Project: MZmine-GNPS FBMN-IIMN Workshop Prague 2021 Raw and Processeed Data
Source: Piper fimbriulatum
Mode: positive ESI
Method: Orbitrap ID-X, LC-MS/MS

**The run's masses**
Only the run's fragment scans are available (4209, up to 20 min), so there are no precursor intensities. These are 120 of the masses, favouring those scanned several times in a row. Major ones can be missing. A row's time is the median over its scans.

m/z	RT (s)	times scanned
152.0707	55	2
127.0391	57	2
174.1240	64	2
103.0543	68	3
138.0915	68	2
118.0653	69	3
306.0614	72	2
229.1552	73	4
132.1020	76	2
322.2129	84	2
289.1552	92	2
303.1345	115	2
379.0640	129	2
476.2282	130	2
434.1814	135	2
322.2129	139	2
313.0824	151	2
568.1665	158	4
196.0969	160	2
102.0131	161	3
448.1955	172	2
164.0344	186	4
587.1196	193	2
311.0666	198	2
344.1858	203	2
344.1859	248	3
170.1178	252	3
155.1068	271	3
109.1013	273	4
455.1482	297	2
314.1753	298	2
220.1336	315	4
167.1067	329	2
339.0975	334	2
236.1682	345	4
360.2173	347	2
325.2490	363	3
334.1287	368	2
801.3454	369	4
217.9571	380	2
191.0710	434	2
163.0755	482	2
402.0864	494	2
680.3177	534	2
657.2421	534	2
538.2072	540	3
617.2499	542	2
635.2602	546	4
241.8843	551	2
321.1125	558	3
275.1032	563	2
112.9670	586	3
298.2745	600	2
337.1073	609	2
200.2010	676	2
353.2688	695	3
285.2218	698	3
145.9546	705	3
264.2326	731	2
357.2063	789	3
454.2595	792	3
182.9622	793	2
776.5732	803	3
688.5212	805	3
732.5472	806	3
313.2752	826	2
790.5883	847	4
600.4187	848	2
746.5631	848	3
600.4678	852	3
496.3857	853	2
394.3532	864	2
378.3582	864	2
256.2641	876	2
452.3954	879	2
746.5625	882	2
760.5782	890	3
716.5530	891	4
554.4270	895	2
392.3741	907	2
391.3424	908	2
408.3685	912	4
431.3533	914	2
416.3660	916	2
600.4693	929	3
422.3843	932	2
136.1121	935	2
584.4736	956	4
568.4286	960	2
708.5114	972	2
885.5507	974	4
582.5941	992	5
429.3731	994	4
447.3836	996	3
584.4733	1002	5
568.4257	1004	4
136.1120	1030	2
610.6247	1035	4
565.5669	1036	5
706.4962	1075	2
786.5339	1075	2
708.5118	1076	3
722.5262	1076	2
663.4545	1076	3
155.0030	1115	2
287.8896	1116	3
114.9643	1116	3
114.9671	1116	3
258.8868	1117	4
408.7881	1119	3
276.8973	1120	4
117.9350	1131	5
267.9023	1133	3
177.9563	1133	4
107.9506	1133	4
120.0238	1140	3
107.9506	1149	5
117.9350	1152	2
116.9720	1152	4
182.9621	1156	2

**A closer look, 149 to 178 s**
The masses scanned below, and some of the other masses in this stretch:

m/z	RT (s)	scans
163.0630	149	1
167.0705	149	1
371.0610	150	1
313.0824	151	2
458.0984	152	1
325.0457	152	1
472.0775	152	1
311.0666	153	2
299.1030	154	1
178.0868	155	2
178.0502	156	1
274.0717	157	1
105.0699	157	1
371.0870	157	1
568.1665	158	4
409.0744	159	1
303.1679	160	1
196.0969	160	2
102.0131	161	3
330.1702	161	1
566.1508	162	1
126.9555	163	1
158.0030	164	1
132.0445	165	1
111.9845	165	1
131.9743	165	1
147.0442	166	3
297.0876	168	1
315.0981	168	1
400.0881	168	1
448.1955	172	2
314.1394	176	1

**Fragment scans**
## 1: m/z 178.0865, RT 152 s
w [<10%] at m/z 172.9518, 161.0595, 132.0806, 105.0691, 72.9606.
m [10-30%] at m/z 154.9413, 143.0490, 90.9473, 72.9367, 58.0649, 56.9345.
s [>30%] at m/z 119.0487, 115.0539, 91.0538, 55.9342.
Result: Composition C10H12NO2+; not identified further. (p = 0.98).
Annotated peaks:
58.0649 C3H8N+
91.0538 C7H7+
105.0691 C8H9+
115.0539 C9H7+
119.0487 C8H7O+
132.0806 C9H10N+
143.0490 C10H7O+
161.0595 C10H9O2+

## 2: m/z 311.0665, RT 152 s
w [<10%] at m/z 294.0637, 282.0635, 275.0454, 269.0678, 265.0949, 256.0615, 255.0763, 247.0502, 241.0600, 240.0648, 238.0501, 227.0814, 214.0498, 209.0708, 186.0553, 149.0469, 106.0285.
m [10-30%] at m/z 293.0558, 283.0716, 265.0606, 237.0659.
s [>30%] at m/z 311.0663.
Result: Likely formula C16H10N2O5 ([M+H]+, ion C16H11N2O5+). (p = 0.98).
Annotated peaks:
106.0285 C6H4NO+
149.0469 C8H7NO2+•
209.0708 C13H9N2O+
214.0498 C12H8NO3+
227.0814 C13H11N2O2+
237.0659 C14H9N2O2+
238.0501 C14H8NO3+
241.0600 C13H9N2O3+
255.0763 C14H11N2O3+
265.0606 C15H9N2O3+
283.0716 C15H11N2O4+
293.0558 C16H9N2O4+
311.0663 precursor

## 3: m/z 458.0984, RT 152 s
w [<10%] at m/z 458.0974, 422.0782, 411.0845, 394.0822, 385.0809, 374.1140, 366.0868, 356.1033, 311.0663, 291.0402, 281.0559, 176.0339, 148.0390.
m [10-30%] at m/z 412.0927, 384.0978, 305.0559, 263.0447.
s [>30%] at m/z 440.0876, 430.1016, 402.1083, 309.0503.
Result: Level 4: C24H15N3O7 | [M+H]+.
Annotated peaks:
148.0390 C8H6NO2+
176.0339 C9H6NO3+
281.0559 C15H9N2O4+
305.0559 C17H9N2O4+
309.0503 C16H9N2O5+
311.0663 C16H11N2O5+
374.1140 C21H16N3O4+
384.0978 C22H14N3O4+
394.0822 C23H12N3O4+
402.1083 C22H16N3O5+
412.0927 C23H14N3O5+
430.1016 C23H16N3O6+
440.0876 C24H14N3O6+
458.0974 precursor

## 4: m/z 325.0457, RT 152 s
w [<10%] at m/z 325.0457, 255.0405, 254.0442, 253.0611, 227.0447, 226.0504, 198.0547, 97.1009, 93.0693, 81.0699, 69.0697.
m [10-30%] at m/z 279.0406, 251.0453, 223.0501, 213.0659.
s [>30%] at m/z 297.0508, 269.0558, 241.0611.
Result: Likely formula C16H8N2O6 ([M+H]+, ion C16H9N2O6+). (p = 0.74).
Annotated peaks:
223.0501 C13H7N2O2+
241.0611 C13H9N2O3+
253.0611 C14H9N2O3+
254.0442 C14H8NO4+
269.0558 C14H9N2O4+
297.0508 C15H9N2O5+
325.0457 precursor

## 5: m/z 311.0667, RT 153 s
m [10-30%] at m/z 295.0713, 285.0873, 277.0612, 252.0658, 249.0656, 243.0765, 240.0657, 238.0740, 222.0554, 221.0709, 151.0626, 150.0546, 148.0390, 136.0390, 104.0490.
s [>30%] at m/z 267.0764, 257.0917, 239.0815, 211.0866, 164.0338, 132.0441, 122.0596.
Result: Best ion formula, uncertain: C16H11N2O5+. (p = 0.80).
Annotated peaks:
104.0490 C7H6N+
132.0441 C8H6NO+
136.0390 C7H6NO2+
148.0390 C8H6NO2+
164.0338 C8H6NO3+
211.0866 C13H11N2O+
221.0709 C14H9N2O+
222.0554 C14H8NO2+
238.0740 C14H10N2O2+•
239.0815 C14H11N2O2+
240.0657 C14H10NO3+
249.0656 C15H9N2O2+
252.0658 C15H10NO3+
267.0764 C15H11N2O3+

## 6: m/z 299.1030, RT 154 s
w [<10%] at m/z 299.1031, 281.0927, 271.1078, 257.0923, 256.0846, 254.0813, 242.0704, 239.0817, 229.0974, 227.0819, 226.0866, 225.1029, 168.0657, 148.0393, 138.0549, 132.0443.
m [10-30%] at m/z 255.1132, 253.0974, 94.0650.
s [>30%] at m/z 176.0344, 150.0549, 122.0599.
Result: Likely formula C16H14N2O4 ([M+H]+, ion C16H15N2O4+). (p = 0.82).
Annotated peaks:
94.0650 C6H8N+
122.0599 C7H8NO+
138.0549 C7H8NO2+
150.0549 C8H8NO2+
168.0657 C8H10NO3+
176.0344 C9H6NO3+
226.0866 C14H12NO2+
227.0819 C13H11N2O2+
239.0817 C14H11N2O2+
253.0974 C15H13N2O2+
254.0813 C15H12NO3+
257.0923 C14H13N2O3+
271.1078 C15H15N2O3+
299.1031 precursor

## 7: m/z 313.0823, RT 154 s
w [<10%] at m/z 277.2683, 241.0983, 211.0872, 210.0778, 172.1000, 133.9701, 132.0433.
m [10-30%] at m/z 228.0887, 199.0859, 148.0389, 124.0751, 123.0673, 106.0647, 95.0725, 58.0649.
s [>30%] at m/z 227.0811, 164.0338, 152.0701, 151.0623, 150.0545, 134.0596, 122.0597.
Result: Best ion formula, uncertain: C16H13N2O5+. This scan alone may not settle the call. (p = 0.66).
Annotated peaks:
106.0647 C7H8N+
122.0597 C7H8NO+
132.0433 C8H6NO+
134.0596 C8H8NO+
148.0389 C8H6NO2+
150.0545 C8H8NO2+
151.0623 C8H9NO2+•
164.0338 C8H6NO3+
199.0859 C12H11N2O+
227.0811 C13H11N2O2+
228.0887 C13H12N2O2+•

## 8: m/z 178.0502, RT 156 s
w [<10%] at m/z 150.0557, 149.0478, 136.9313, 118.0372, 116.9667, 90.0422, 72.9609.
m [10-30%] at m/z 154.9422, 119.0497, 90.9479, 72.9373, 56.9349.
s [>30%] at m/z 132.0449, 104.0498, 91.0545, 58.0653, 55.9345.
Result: Best ion formula, uncertain: C9H8NO3+. The call may need more than this one scan. (p = 0.84).
Annotated peaks:
91.0545 C7H7+
104.0498 C7H6N+
119.0497 C8H7O+
132.0449 C8H6NO+

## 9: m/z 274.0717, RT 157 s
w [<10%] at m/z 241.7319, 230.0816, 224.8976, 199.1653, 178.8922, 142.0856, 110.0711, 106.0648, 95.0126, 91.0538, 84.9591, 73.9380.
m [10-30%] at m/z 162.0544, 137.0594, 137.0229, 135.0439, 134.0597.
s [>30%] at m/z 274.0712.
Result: Mass differences fit CO2 to 230.0816. Ranked ion formulas (unconfirmed): C14H12NO5+ 0.65. Top candidate: [M+H]+ of C14H11NO5. Assuming C14H12NO5+: assigned product ions: 162.0544 C9H8NO2+, 137.0594 C8H9O2+, 137.0229 C7H5O3+, 135.0439 C8H7O2+, 134.0597 C8H8NO+, 106.0648 C7H8N+, 95.0126 C5H3O2+, 91.0538 C7H7+. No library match.

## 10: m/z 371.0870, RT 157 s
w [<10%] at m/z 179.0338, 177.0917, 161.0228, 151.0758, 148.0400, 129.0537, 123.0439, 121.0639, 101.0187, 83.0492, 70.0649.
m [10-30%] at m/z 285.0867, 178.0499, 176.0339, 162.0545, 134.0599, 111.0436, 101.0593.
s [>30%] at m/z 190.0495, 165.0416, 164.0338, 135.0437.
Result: Mass differences fit C3H2O3 to 285.0867. Low-mass fragments fit 111.0436 C6H7O2+, 101.0593 C5H9O2+. Ranked ion formulas (unconfirmed): C16H17F2N2O4S+ 0.26. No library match.

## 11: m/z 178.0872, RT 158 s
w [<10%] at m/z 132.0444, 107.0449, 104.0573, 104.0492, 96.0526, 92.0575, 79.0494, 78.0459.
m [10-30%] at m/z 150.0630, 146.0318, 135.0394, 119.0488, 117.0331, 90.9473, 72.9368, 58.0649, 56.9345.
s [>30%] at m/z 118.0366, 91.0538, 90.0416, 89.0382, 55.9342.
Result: Best ion formula, uncertain: C10H12NO2+. This scan alone may not settle the call. Much of the strong signal is not assigned to this ion.

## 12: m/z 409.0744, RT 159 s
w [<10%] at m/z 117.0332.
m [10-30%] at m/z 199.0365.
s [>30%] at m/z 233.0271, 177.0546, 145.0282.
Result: O-Feruloylgalactaric acid, COc1cc(C=CC(=O)OC(C(=O)O)C(O)C(O)C(O)C(=O)O)ccc1O or a close isomer (C16H18O11, [M+Na]+). (p = 0.97). Likely class: Organooxygen compounds.
Structure candidates for C16H18O11 [M+Na]+, most likely first:
42% O-Feruloylgalactaric acid, COc1cc(C=CC(=O)OC(C(=O)O)C(O)C(O)C(O)C(=O)O)ccc1O
58% not listed
Annotated peaks:
117.0332 C8H5O+
145.0282 C9H5O2+
177.0546 C10H9O3+
199.0365 C10H8NaO3+
233.0271 C6H10NaO8+

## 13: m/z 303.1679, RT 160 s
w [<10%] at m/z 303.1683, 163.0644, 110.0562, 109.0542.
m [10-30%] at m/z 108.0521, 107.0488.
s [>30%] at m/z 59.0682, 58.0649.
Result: Best ion formula, uncertain: C17H23N2O3+. (p = 0.63).
Annotated peaks:
58.0649 C3H8N+
107.0488 C7H7O+
303.1683 precursor

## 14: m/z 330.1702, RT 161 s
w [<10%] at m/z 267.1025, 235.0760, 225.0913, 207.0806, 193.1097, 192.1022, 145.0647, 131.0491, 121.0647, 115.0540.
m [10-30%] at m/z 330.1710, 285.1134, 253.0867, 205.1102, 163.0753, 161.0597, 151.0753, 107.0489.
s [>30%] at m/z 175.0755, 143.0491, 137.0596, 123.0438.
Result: Likely formula C19H24NO4 ([M]+, ion C19H24NO4+). (p = 0.89). Likely class: Isoquinolines and derivatives.
Structure candidates for C19H24NO4 [M]+, most likely first:
15% COc1cc2c(cc1O)C(Cc1ccc(O)c(O)c1)[N+](C)(C)CC2
14% COc1cc2c(cc1O)CC[N+](C)(C)C2Cc1ccc(O)c(O)c1 (in silico)
71% not listed
Annotated peaks:
107.0489 C7H7O+
115.0540 C9H7+
121.0647 C8H9O+
123.0438 C7H7O2+
131.0491 C9H7O+
137.0596 C8H9O2+
143.0491 C10H7O+
145.0647 C10H9O+
151.0753 C9H11O2+
161.0597 C10H9O2+
163.0753 C10H11O2+
175.0755 C11H11O2+
192.1022 C11H14NO2+
205.1102 C12H15NO2+•
225.0913 C15H13O2+
330.1710 precursor

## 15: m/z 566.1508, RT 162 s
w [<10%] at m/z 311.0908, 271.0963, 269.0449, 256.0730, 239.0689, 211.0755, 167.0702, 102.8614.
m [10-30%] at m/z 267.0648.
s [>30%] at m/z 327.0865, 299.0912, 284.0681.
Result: Precursor ion composition C25H28NO14+; no structure assigned.
Annotated peaks:
167.0702 C9H11O3+
211.0755 C14H11O2+
239.0689 C15H11O3+
267.0648 C16H11O4+
271.0963 C16H15O4+
284.0681 C16H12O5+•
299.0912 C17H15O5+
311.0908 C18H15O5+
327.0865 C18H15O6+

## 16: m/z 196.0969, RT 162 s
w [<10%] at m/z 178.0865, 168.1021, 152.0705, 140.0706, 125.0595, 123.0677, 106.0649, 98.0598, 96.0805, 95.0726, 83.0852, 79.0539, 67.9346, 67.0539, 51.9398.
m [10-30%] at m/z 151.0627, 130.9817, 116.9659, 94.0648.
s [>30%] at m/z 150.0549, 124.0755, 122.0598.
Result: Composition C10H14NO3+; not identified further. (p = 0.99).
Structure candidates for C10H13NO3 [M+H]+, most likely first:
10% 1-ethoxy-6-methyl-1,3-dihydrofuro[3,4-c]pyridin-7-ol, CCOC1OCc2cnc(C)c(O)c21
90% not listed
Annotated peaks:
79.0539 C6H7+
94.0648 C6H8N+
96.0805 C6H10N+
98.0598 C5H8NO+
106.0649 C7H8N+
122.0598 C7H8NO+
124.0755 C7H10NO+
125.0595 C7H9O2+
140.0706 C7H10NO2+
150.0549 C8H8NO2+
151.0627 C8H9NO2+•
152.0705 C8H10NO2+
168.1021 C9H14NO2+
178.0865 C10H12NO2+

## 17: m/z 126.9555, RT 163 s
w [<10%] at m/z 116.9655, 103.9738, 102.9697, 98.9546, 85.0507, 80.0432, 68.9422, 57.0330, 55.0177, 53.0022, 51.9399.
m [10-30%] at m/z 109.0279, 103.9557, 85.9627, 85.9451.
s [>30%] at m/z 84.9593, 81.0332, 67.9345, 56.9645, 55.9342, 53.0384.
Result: No formula scored well. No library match.

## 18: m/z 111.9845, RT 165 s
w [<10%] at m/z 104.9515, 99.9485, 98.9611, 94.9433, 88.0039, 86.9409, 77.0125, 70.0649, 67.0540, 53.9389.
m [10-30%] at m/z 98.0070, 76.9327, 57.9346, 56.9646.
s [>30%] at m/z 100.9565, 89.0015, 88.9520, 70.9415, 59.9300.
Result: Reads as inorganic or metal-containing ion. (p = 0.80)

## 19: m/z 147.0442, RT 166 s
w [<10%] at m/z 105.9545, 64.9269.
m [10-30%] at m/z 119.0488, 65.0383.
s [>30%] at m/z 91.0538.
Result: Composition C9H7O2+; not identified further. Possibly formed in the source. (p = 1.00).
Annotated peaks:
65.0383 C5H5+
91.0538 C7H7+
119.0488 C8H7O+

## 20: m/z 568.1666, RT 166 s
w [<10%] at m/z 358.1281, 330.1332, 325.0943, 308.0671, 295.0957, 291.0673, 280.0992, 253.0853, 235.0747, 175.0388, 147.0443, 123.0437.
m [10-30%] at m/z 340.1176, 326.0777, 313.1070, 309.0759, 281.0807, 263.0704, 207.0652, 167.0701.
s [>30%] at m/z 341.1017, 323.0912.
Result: Precursor ion composition C25H30NO14+; no structure assigned.
Annotated peaks:
123.0437 C7H7O2+
147.0443 C9H7O2+
167.0701 C9H11O3+
175.0388 C10H7O3+
207.0652 C11H11O4+
235.0747 C16H11O2+
253.0853 C16H13O3+
263.0704 C17H11O3+
281.0807 C17H13O4+
295.0957 C18H15O4+
309.0759 C18H13O5+
313.1070 C18H17O5+
323.0912 C19H15O5+
326.0777 C18H14O6+•
330.1332 C18H20NO5+
340.1176 C19H18NO5+
341.1017 C19H17O6+
358.1281 C19H20NO6+

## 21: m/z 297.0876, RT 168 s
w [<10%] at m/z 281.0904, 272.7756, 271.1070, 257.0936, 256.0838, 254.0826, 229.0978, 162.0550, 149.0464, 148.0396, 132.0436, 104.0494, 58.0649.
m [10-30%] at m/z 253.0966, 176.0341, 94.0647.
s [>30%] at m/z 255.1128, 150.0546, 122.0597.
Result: Mass differences fit CO2 to 253.0966. Low-mass fragments fit 132.0436 C8H6NO+, 122.0597 C7H8NO+, 104.0494 C7H6N+, 94.0647 C6H8N+, 58.0649 C3H8N+. No formula scored well. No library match.

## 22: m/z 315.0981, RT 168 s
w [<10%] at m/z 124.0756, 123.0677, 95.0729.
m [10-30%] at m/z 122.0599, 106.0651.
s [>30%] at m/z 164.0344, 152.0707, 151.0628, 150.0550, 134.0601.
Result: Ion C16H15N2O5+; neutral C16H14N2O5, RDBE 11; structure open.
Annotated peaks:
106.0651 C7H8N+
122.0599 C7H8NO+
124.0756 C7H10NO+
134.0601 C8H8NO+
150.0550 C8H8NO2+
151.0628 C8H9NO2+•
152.0707 C8H10NO2+
164.0344 C8H6NO3+

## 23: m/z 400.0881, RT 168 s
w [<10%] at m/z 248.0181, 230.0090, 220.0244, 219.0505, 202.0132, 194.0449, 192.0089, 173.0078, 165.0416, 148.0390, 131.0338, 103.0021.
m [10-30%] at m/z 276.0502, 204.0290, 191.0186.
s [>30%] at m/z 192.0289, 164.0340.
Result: Low-mass fragments fit 173.0078 C6H5O6+, 103.0021 C3H3O4+. Ranked ion formulas (unconfirmed): C17H22NO6S2+ 0.10. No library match.

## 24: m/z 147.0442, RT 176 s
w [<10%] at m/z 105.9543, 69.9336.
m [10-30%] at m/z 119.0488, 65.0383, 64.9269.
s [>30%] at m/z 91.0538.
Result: Composition C9H7O2+; not identified further. (p = 1.00).
Annotated peaks:
65.0383 C5H5+
91.0538 C7H7+
119.0488 C8H7O+

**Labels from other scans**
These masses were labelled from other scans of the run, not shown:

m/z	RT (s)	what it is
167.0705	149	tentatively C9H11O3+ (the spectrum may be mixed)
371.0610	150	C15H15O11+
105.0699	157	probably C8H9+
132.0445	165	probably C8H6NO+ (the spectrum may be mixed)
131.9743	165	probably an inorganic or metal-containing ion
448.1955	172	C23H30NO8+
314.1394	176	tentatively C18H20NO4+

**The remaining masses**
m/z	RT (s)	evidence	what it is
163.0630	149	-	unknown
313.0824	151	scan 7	tentatively C16H13N2O5+
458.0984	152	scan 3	probably C24H15N3O7 [M+H]+
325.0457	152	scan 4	probably C16H8N2O6 [M+H]+
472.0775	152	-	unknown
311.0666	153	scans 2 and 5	probably C16H10N2O5 [M+H]+
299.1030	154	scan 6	probably C16H14N2O4 [M+H]+
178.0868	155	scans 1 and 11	C10H12NO2+
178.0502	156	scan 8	tentatively C9H8NO3+
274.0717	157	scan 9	unknown
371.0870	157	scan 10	unknown
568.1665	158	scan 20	C25H30NO14+
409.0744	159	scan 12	O-Feruloylgalactaric acid or an isomer, C16H18O11 [M+Na]+
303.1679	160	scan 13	tentatively C17H23N2O3+
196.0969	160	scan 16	C10H14NO3+
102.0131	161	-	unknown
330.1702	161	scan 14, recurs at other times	probably C19H24NO4 [M]+ (perhaps background, or a peak's tail)
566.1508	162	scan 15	C25H28NO14+
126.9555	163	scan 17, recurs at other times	unknown (perhaps background, or a peak's tail)
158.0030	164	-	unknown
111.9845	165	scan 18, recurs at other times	probably an inorganic or metal-containing ion (perhaps background, or a peak's tail)
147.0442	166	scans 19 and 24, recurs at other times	C9H7O2+ (perhaps background, or a peak's tail)
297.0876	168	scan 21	unknown
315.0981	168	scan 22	C16H15N2O5+
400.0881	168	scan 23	unknown